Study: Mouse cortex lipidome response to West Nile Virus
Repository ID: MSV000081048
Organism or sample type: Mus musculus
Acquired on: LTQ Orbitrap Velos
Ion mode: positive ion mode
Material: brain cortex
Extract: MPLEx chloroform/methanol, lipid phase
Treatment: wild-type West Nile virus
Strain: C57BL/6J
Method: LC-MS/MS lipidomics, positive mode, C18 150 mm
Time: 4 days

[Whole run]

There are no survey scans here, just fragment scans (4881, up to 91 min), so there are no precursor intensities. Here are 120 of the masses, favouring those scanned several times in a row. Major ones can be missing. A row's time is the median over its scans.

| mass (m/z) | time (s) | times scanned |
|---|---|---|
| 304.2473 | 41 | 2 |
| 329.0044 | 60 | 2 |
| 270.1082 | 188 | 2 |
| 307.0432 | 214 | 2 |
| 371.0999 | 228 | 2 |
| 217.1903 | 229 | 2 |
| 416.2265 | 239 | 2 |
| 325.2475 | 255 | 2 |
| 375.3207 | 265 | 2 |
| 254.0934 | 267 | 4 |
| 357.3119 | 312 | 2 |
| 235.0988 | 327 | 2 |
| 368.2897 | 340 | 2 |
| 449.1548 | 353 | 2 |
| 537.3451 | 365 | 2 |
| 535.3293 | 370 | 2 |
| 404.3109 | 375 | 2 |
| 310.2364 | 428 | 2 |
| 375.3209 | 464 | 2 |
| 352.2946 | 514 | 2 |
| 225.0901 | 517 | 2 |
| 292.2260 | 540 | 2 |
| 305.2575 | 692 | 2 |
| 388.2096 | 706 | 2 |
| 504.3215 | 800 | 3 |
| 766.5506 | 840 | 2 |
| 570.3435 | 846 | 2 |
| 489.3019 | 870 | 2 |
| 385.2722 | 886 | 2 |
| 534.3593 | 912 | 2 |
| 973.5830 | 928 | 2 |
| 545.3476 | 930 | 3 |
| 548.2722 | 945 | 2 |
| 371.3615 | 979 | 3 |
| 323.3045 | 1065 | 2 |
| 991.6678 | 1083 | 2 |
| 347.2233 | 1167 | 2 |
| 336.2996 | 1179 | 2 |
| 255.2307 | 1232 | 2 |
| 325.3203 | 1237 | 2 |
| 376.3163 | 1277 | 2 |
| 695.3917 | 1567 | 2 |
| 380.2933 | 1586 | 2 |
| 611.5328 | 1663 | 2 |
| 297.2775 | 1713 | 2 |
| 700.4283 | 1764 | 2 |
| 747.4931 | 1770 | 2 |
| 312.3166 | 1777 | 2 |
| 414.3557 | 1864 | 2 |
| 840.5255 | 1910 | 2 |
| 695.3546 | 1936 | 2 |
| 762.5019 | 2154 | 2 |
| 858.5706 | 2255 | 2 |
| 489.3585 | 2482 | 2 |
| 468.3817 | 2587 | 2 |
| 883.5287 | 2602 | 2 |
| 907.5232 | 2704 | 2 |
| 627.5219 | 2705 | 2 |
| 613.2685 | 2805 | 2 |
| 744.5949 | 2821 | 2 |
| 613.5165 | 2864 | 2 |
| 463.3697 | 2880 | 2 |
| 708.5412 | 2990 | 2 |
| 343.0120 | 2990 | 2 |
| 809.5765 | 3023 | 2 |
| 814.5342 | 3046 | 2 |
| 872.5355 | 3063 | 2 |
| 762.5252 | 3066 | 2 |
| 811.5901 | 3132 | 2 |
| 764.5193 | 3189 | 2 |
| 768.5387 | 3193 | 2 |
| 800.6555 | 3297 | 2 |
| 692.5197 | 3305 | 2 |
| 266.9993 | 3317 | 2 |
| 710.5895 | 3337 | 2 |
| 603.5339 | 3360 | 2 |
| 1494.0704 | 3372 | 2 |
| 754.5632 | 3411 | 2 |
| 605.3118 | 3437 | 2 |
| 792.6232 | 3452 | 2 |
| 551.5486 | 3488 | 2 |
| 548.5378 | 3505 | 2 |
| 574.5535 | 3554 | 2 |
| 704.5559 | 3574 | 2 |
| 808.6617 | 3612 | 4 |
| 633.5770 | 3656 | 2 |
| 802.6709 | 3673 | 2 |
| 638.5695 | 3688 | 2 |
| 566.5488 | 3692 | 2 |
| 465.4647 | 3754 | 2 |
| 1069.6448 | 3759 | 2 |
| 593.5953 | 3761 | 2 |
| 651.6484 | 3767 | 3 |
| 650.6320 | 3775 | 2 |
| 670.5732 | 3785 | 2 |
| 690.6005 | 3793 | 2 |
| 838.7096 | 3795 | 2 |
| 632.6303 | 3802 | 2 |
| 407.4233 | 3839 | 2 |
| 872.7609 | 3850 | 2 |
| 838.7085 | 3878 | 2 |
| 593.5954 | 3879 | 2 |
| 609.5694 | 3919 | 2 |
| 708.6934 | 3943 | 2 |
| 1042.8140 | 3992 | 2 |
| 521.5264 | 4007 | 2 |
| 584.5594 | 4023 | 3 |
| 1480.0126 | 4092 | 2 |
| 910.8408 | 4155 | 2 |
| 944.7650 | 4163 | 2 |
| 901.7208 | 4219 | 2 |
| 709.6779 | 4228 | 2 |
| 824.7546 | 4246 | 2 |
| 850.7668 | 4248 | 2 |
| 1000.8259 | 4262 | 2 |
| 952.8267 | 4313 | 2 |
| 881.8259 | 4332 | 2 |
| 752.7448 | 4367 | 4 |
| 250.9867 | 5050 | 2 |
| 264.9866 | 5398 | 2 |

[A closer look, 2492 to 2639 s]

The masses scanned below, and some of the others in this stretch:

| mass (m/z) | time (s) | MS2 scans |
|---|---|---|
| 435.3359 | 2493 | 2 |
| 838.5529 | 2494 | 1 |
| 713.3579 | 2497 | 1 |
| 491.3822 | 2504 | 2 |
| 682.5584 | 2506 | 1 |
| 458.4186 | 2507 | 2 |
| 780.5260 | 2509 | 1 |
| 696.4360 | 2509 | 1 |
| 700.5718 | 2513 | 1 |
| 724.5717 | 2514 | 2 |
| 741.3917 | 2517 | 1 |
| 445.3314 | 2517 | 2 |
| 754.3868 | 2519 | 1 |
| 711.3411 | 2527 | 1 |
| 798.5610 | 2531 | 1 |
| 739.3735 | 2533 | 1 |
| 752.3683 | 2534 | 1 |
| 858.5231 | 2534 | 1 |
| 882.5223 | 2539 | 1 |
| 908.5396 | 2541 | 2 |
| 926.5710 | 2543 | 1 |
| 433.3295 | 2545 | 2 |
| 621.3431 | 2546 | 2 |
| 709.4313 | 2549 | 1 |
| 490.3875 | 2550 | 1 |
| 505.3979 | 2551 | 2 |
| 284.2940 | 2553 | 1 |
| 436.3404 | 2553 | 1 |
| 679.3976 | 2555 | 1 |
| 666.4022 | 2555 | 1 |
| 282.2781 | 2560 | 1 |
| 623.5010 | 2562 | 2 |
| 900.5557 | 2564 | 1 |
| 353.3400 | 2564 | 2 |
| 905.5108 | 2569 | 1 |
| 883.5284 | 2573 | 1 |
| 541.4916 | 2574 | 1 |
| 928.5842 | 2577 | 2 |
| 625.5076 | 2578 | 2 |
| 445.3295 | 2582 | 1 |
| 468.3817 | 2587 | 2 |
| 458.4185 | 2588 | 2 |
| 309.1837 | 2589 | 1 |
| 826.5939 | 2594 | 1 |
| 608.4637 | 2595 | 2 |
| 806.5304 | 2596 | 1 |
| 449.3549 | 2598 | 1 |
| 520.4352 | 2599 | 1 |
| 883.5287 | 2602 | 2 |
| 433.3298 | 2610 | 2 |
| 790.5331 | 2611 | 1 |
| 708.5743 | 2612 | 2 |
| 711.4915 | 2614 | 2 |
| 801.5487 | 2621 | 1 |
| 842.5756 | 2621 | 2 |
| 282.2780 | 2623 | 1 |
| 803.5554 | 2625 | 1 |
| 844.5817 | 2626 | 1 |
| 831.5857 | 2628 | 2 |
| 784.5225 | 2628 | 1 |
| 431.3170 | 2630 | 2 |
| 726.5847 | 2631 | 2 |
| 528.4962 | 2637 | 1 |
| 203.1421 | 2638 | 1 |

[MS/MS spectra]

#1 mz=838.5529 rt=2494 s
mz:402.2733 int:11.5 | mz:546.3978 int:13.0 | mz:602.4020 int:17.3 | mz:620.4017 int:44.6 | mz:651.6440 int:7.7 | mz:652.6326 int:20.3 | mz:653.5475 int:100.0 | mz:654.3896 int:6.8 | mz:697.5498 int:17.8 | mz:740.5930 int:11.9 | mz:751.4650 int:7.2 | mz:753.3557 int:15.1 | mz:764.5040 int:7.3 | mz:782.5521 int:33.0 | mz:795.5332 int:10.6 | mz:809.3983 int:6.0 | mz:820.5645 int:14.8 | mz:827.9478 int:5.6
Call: PS 40:5, C46H80NO10P, [M+H]+; phosphatidylserine by its class-specific fragments.
Peak formulas, by exact mass:
  697.5498 C41H78O6P+

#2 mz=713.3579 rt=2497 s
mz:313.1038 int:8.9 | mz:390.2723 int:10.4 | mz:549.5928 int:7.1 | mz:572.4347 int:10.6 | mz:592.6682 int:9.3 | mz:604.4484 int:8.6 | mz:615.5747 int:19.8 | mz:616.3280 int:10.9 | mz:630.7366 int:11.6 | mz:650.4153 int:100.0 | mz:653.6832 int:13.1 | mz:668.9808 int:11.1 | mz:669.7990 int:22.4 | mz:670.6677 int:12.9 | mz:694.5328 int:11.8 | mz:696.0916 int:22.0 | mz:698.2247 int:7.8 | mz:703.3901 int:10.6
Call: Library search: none. Tentative formulas, best first: C44H58O2PS2+ 0.13.

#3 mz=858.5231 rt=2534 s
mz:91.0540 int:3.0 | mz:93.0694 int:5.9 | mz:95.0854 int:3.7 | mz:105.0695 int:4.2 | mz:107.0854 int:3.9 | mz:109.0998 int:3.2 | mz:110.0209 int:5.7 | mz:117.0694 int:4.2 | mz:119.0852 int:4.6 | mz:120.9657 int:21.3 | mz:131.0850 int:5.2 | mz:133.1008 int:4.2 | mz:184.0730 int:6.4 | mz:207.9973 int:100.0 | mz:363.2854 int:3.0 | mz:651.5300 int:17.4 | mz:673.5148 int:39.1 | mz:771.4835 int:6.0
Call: Likely formula C46H78NO10P ([M+Na]+, ion C46H78NNaO10P+). Likely class: Glycerophospholipids.
Peak formulas, by exact mass:
  93.0694 C7H9+
  105.0695 C8H9+
  110.0209 C3H5NNaO2+
  117.0694 C9H9+
  119.0852 C9H11+
  131.0850 C10H11+
  133.1008 C10H13+
  207.9973 C3H8NNaO6P+

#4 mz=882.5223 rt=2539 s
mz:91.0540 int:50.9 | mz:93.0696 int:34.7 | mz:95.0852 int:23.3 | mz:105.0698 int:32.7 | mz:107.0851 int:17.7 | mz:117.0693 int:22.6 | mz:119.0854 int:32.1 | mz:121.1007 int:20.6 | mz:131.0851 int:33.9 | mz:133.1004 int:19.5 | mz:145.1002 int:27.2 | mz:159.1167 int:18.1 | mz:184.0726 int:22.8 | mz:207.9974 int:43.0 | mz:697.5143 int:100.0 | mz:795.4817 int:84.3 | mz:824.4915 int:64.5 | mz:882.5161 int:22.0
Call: phosphatidylserine; PS 44:11; C50H76NO10P; [M+H]+.
Peak formulas, by exact mass:
  91.0540 C7H7+
  93.0696 C7H9+
  95.0852 C7H11+
  105.0698 C8H9+
  107.0851 C8H11+
  117.0693 C9H9+
  119.0854 C9H11+
  121.1007 C9H13+
  131.0851 C10H11+
  133.1004 C10H13+
  145.1002 C11H13+
  159.1167 C12H15+
  882.5161 C50H77NO10P+ precursor

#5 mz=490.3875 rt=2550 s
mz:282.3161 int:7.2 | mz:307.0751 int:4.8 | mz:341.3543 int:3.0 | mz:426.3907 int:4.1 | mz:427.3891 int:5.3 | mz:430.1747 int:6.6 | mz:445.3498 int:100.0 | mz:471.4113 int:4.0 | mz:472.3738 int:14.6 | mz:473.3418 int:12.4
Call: Ion formula probably C30H52NO4+. Some main peaks are unassigned, so the spectrum may be mixed.

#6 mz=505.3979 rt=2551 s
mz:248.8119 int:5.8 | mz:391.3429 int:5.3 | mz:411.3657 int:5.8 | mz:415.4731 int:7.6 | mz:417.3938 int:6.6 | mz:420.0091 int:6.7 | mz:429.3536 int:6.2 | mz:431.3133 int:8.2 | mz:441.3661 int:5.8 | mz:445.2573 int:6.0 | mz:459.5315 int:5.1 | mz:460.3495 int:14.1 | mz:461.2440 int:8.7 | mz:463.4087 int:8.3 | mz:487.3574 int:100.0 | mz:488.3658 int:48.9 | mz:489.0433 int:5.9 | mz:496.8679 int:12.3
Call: Ion formula probably C30H53N2O4+. A better scan would help confirm this.

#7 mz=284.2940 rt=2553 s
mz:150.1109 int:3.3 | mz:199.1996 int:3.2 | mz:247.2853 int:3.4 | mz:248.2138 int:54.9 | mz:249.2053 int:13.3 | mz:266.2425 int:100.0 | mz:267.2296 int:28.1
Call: Ion formula probably C18H38NO+. Some main peaks are unassigned, so the spectrum may be mixed.

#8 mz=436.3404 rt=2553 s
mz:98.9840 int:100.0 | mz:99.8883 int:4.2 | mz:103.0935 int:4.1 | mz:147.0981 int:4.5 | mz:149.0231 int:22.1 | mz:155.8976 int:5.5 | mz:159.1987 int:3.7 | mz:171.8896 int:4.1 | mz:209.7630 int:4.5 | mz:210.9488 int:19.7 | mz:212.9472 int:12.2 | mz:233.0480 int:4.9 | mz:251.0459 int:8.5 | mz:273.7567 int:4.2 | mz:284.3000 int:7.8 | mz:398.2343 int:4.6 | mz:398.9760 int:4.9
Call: Ion formula probably C26H46NO4+. Some main peaks are unassigned, so the spectrum may be mixed.

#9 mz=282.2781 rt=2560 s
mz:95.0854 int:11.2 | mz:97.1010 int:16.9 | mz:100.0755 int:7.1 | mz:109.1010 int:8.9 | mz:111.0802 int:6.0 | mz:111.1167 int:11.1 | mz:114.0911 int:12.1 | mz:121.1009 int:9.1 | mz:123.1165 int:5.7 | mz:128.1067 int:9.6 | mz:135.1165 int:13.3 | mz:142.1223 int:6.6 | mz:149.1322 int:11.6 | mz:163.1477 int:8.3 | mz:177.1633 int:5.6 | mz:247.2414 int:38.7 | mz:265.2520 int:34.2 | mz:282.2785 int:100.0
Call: Tentatively the lipid FA 18:1 amide (C18H35NO, [M+H]+).
Peak formulas, by exact mass:
  95.0854 C7H11+
  97.1010 C7H13+
  100.0755 C5H10NO+
  109.1010 C8H13+
  111.0802 C7H11O+
  111.1167 C8H15+
  114.0911 C6H12NO+
  121.1009 C9H13+
  123.1165 C9H15+
  128.1067 C7H14NO+
  135.1165 C10H15+
  142.1223 C8H16NO+
  149.1322 C11H17+
  247.2414 C18H31+
  265.2520 C18H33O+
  282.2785 C18H36NO+ precursor

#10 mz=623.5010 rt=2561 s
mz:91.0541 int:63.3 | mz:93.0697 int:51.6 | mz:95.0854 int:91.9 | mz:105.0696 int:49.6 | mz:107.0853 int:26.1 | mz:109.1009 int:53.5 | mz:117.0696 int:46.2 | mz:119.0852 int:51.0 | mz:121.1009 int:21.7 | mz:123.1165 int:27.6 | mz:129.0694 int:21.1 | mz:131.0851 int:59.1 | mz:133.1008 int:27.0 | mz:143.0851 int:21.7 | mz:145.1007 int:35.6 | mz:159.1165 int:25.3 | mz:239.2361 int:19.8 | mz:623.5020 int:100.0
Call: Likely formula C41H68O5 ([M+H-H2O]+, ion C41H67O4+).
Peak formulas, by exact mass:
  91.0541 C7H7+
  93.0697 C7H9+
  95.0854 C7H11+
  105.0696 C8H9+
  107.0853 C8H11+
  109.1009 C8H13+
  117.0696 C9H9+
  119.0852 C9H11+
  121.1009 C9H13+
  123.1165 C9H15+
  129.0694 C10H9+
  131.0851 C10H11+
  133.1008 C10H13+
  143.0851 C11H11+
  145.1007 C11H13+
  159.1165 C12H15+
  239.2361 C16H31O+
  623.5020 C41H67O4+ precursor

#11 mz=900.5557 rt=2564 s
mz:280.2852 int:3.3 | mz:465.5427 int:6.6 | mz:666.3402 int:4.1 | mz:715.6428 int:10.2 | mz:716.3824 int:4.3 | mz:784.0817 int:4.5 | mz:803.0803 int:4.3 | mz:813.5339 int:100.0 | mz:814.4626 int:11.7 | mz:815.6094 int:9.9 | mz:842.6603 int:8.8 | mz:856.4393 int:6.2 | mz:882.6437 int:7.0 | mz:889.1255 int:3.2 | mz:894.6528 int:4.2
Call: Ion formula probably C47H83NO13P+. This ion alone may not settle the call.

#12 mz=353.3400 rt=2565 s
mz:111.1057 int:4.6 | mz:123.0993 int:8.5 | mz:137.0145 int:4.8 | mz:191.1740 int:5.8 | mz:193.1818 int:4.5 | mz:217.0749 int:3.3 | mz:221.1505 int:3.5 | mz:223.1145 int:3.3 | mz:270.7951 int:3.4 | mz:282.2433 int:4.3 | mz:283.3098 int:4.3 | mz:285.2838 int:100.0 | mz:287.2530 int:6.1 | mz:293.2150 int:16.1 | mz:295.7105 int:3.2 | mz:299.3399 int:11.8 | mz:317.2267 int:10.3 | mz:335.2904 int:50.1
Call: Ion formula C23H45O2+; adduct and structure open. A better scan would help confirm this.

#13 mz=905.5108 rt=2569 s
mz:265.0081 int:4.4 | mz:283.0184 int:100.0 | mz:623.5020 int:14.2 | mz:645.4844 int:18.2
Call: [M+Na]+ of PI 38:6, C47H79O13P.
Peak formulas, by exact mass:
  265.0081 C6H11NaO8P+
  283.0184 C6H13NaO9P+

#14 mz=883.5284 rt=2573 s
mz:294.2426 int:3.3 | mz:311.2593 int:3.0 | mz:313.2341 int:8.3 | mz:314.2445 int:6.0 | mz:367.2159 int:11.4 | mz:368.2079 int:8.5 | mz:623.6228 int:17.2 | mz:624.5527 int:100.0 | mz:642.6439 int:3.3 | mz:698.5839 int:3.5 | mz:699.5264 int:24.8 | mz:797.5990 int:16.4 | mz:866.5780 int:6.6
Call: Elutes with scan 13, and together they fit one molecule, C47H79O13P, as [M+Na]+ there and [M+H]+ here. The ion is then C47H80O13P+.

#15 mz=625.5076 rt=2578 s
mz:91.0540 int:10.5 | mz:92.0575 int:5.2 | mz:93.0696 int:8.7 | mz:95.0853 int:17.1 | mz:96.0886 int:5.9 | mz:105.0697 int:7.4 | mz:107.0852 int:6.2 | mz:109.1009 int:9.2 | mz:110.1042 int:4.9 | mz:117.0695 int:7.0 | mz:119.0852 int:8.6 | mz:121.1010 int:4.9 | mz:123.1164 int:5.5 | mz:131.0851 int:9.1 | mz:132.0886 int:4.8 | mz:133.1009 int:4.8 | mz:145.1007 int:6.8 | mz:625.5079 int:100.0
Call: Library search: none. No formula scored well. Low-mass fragments fit 145.1007 C11H13+, 133.1009 C10H13+, 131.0851 C10H11+, 123.1164 C9H15+, 121.1010 C9H13+, 119.0852 C9H11+, 117.0695 C9H9+, 109.1009 C8H13+, 107.0852 C8H11+, 105.0697 C8H9+, 95.0853 C7H11+, 93.0696 C7H9+, 91.0540 C7H7+.

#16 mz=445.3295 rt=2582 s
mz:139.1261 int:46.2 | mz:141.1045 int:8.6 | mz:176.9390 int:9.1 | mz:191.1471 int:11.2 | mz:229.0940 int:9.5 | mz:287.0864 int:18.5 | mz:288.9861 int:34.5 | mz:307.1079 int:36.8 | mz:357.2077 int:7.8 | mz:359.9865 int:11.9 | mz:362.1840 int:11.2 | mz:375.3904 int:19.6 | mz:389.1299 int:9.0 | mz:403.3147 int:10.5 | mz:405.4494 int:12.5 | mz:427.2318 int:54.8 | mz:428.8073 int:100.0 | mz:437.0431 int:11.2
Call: Ion formula probably C28H45O4+. A better scan would help confirm this. Some main peaks are unassigned, so the spectrum may be mixed.

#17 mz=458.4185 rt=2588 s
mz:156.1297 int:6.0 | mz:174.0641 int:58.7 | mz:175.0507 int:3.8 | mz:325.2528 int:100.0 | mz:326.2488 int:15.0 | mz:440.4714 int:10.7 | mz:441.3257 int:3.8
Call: Ion formula C27H56NO4+; adduct and structure open. A better scan would help confirm this. Some main peaks are unassigned, so the spectrum may be mixed.

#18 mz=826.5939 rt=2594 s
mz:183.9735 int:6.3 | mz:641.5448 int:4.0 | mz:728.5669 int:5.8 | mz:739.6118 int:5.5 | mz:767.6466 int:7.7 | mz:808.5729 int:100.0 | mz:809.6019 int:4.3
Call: Ion formula probably C46H85NO9P+. A better scan would help confirm this.

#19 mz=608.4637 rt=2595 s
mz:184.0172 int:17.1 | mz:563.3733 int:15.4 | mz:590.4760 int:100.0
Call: Ion formula C32H67NO7P+; adduct and structure open. A better scan would help confirm this. Some main peaks are unassigned, so the spectrum may be mixed.

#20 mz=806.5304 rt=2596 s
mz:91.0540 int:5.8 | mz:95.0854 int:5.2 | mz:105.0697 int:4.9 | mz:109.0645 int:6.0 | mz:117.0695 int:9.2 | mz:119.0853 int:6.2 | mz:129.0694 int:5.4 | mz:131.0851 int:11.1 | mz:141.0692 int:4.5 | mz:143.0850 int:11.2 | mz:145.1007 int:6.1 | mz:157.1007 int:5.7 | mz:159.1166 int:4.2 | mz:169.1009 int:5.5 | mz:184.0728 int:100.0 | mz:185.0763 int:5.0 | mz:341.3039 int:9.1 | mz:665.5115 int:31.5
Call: Ion formula C45H77NO9P+; adduct and structure open. Likely class: Glycerophospholipids.
Peak formulas, by exact mass:
  91.0540 C7H7+
  95.0854 C7H11+
  105.0697 C8H9+
  109.0645 C7H9O+
  117.0695 C9H9+
  119.0853 C9H11+
  129.0694 C10H9+
  131.0851 C10H11+
  141.0692 C11H9+
  143.0850 C11H11+
  145.1007 C11H13+
  157.1007 C12H13+
  159.1166 C12H15+
  169.1009 C13H13+
  184.0728 C5H15NO4P+
  341.3039 C21H41O3+
  665.5115 C43H69O5+

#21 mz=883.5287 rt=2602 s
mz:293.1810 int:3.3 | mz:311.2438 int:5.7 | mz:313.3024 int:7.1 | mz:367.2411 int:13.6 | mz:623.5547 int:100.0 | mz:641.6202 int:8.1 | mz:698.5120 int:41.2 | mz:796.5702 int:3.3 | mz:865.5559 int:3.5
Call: Probably PI 38:6, C47H79O13P, as [M+H]+. A better scan would help confirm this.
Peak formulas, by exact mass:
  367.2411 C28H31+
  623.5547 C46H71+
  698.5120 C43H70O7+•

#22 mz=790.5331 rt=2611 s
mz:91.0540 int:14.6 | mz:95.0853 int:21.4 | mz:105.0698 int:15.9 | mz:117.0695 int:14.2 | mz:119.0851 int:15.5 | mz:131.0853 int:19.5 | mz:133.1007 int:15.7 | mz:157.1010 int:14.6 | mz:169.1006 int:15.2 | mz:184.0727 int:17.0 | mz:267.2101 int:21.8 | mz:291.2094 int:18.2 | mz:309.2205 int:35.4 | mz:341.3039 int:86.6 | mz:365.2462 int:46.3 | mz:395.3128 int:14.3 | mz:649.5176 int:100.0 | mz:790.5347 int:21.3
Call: Ion formula probably C45H77NO8P+.
Peak formulas, by exact mass:
  91.0540 C7H7+
  95.0853 C7H11+
  105.0698 C8H9+
  117.0695 C9H9+
  119.0851 C9H11+
  131.0853 C10H11+
  133.1007 C10H13+
  157.1010 C12H13+
  169.1006 C13H13+
  184.0727 C5H15NO4P+
  267.2101 C20H27+
  291.2094 C22H27+
  309.2205 C22H29O+
  341.3039 C21H41O3+
  365.2462 C25H33O2+
  649.5176 C43H69O4+
  790.5347 C45H77NO8P+ precursor

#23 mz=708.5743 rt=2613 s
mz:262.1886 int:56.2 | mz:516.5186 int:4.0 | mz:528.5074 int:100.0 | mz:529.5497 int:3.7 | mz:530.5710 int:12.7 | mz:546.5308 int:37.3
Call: Ion formula probably C42H78NO7+. A better scan would help confirm this.

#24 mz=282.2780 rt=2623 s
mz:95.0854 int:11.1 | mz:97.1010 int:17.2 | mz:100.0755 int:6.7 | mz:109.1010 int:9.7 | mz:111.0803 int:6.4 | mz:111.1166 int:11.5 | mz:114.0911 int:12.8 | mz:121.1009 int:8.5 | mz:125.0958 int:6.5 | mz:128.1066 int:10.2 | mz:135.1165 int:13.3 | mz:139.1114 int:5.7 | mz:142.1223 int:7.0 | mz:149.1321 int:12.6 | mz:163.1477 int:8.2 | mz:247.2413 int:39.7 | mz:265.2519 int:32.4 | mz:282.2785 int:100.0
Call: Tentatively the lipid FA 18:1 amide (C18H35NO, [M+H]+).
Peak formulas, by exact mass:
  95.0854 C7H11+
  97.1010 C7H13+
  100.0755 C5H10NO+
  109.1010 C8H13+
  111.0803 C7H11O+
  111.1166 C8H15+
  114.0911 C6H12NO+
  121.1009 C9H13+
  125.0958 C8H13O+
  128.1066 C7H14NO+
  135.1165 C10H15+
  139.1114 C9H15O+
  142.1223 C8H16NO+
  149.1321 C11H17+
  247.2413 C18H31+
  265.2519 C18H33O+
  282.2785 C18H36NO+ precursor

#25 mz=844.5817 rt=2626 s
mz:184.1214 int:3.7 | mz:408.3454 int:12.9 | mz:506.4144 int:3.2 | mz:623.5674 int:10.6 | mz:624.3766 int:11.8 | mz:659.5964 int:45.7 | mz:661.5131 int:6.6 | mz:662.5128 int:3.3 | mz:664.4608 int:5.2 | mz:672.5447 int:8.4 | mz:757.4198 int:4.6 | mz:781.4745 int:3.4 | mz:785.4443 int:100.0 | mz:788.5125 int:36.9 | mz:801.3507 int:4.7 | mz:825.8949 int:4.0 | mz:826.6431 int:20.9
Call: Ion formula probably C49H83NO8P+. A better scan would help confirm this. Some main peaks are unassigned, so the spectrum may be mixed.

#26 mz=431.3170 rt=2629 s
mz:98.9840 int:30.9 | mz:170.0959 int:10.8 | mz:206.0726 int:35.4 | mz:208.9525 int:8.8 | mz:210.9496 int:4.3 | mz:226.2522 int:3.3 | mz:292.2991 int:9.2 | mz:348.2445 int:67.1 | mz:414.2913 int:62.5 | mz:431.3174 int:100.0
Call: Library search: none. Tentative formulas, best first: C27H44ClN2+ 0.31. Mass differences fit NH3 to 414.2913. Low-mass fragments fit 170.0959 C12H12N+.

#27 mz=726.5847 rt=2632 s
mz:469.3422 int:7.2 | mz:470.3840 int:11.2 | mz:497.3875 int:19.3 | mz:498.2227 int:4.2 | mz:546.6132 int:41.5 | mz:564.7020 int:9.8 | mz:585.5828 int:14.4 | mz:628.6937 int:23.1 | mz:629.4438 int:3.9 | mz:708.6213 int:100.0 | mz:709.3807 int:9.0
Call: Ion formula probably C42H80NO8+. A better scan would help confirm this.

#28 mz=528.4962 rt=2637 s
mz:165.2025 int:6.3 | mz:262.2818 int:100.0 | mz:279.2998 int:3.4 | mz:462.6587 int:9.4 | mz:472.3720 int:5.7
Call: Ion formula probably C32H66NO4+. A better scan would help confirm this. Some main peaks are unassigned, so the spectrum may be mixed.

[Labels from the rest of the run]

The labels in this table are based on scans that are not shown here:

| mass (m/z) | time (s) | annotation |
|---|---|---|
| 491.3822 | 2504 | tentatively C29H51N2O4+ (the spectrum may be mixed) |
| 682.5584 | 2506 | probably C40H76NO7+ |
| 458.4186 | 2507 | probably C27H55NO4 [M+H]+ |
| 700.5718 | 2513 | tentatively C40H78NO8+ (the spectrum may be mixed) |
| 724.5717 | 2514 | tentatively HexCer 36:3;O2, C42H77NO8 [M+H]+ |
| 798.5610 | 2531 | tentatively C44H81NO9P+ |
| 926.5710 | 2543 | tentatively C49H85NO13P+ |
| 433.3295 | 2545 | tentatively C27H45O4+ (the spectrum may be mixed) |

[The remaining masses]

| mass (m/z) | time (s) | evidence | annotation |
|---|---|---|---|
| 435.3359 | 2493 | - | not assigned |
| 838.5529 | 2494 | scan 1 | PS 40:5, C46H80NO10P [M+H]+ |
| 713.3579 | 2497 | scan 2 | not assigned |
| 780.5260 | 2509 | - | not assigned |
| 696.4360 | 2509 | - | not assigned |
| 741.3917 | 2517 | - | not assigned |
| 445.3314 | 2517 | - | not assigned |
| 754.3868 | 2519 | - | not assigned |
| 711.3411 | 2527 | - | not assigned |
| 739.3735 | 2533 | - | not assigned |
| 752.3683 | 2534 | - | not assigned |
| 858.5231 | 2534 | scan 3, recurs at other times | probably C46H78NO10P [M+Na]+ (perhaps background, or a peak's tail) |
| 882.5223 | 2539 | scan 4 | PS 44:11, C50H76NO10P [M+H]+ |
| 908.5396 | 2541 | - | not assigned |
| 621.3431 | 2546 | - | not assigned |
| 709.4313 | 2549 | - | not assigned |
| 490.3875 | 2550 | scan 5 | tentatively C30H52NO4+ (the spectrum may be mixed) |
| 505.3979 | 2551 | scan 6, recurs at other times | tentatively C30H53N2O4+ (perhaps background, or a peak's tail) |
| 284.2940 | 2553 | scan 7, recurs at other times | tentatively C18H38NO+ (the spectrum may be mixed) (perhaps background, or a peak's tail) |
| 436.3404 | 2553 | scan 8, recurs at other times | tentatively C26H46NO4+ (the spectrum may be mixed) (perhaps background, or a peak's tail) |
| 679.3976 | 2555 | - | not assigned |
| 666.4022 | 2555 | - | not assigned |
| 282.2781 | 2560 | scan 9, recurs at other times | tentatively FA 18:1 amide, C18H35NO [M+H]+, usually a lab contaminant (perhaps background, or a peak's tail) |
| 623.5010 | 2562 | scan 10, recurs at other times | probably C41H68O5 [M+H-H2O]+ (perhaps background, or a peak's tail) |
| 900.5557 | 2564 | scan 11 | tentatively C47H83NO13P+ |
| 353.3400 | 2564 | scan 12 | probably C23H45O2+ |
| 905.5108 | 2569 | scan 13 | PI 38:6, C47H79O13P [M+Na]+ |
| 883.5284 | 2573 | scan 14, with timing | probably [M+H]+ of the molecule that gives 905.5108 (PI 38:6) |
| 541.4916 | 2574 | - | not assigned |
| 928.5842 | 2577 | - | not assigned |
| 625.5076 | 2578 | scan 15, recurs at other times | not assigned (perhaps background, or a peak's tail) |
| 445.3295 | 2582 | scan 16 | tentatively C28H45O4+ (the spectrum may be mixed) |
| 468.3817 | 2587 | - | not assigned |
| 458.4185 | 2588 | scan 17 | probably C27H56NO4+ (the spectrum may be mixed) |
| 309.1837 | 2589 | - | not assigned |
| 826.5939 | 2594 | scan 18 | tentatively C46H85NO9P+ |
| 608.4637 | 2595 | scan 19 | probably C32H67NO7P+ (the spectrum may be mixed) |
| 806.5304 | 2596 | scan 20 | C45H77NO9P+ |
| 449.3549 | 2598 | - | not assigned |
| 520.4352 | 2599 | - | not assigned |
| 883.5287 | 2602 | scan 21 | likely PI 38:6, C47H79O13P [M+H]+ |
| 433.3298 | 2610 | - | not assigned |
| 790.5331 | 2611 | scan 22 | tentatively C45H77NO8P+ |
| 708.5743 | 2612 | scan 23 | tentatively C42H78NO7+ |
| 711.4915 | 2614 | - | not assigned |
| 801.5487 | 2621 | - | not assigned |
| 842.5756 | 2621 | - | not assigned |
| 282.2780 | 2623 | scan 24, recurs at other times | tentatively FA 18:1 amide, C18H35NO [M+H]+, usually a lab contaminant (perhaps background, or a peak's tail) |
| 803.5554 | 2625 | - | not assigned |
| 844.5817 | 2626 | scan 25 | tentatively C49H83NO8P+ (the spectrum may be mixed) |
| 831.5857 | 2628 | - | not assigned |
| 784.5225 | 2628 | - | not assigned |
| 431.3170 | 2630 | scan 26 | not assigned |
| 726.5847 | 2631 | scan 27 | tentatively C42H80NO8+ |
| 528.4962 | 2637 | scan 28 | tentatively C32H66NO4+ (the spectrum may be mixed) |
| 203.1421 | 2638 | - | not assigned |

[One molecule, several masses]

- At 2569 s, 2 masses probably come from one molecule, PI 38:6 (C47H79O13P): 905.5108 [M+Na]+ and 883.5284 [M+H]+.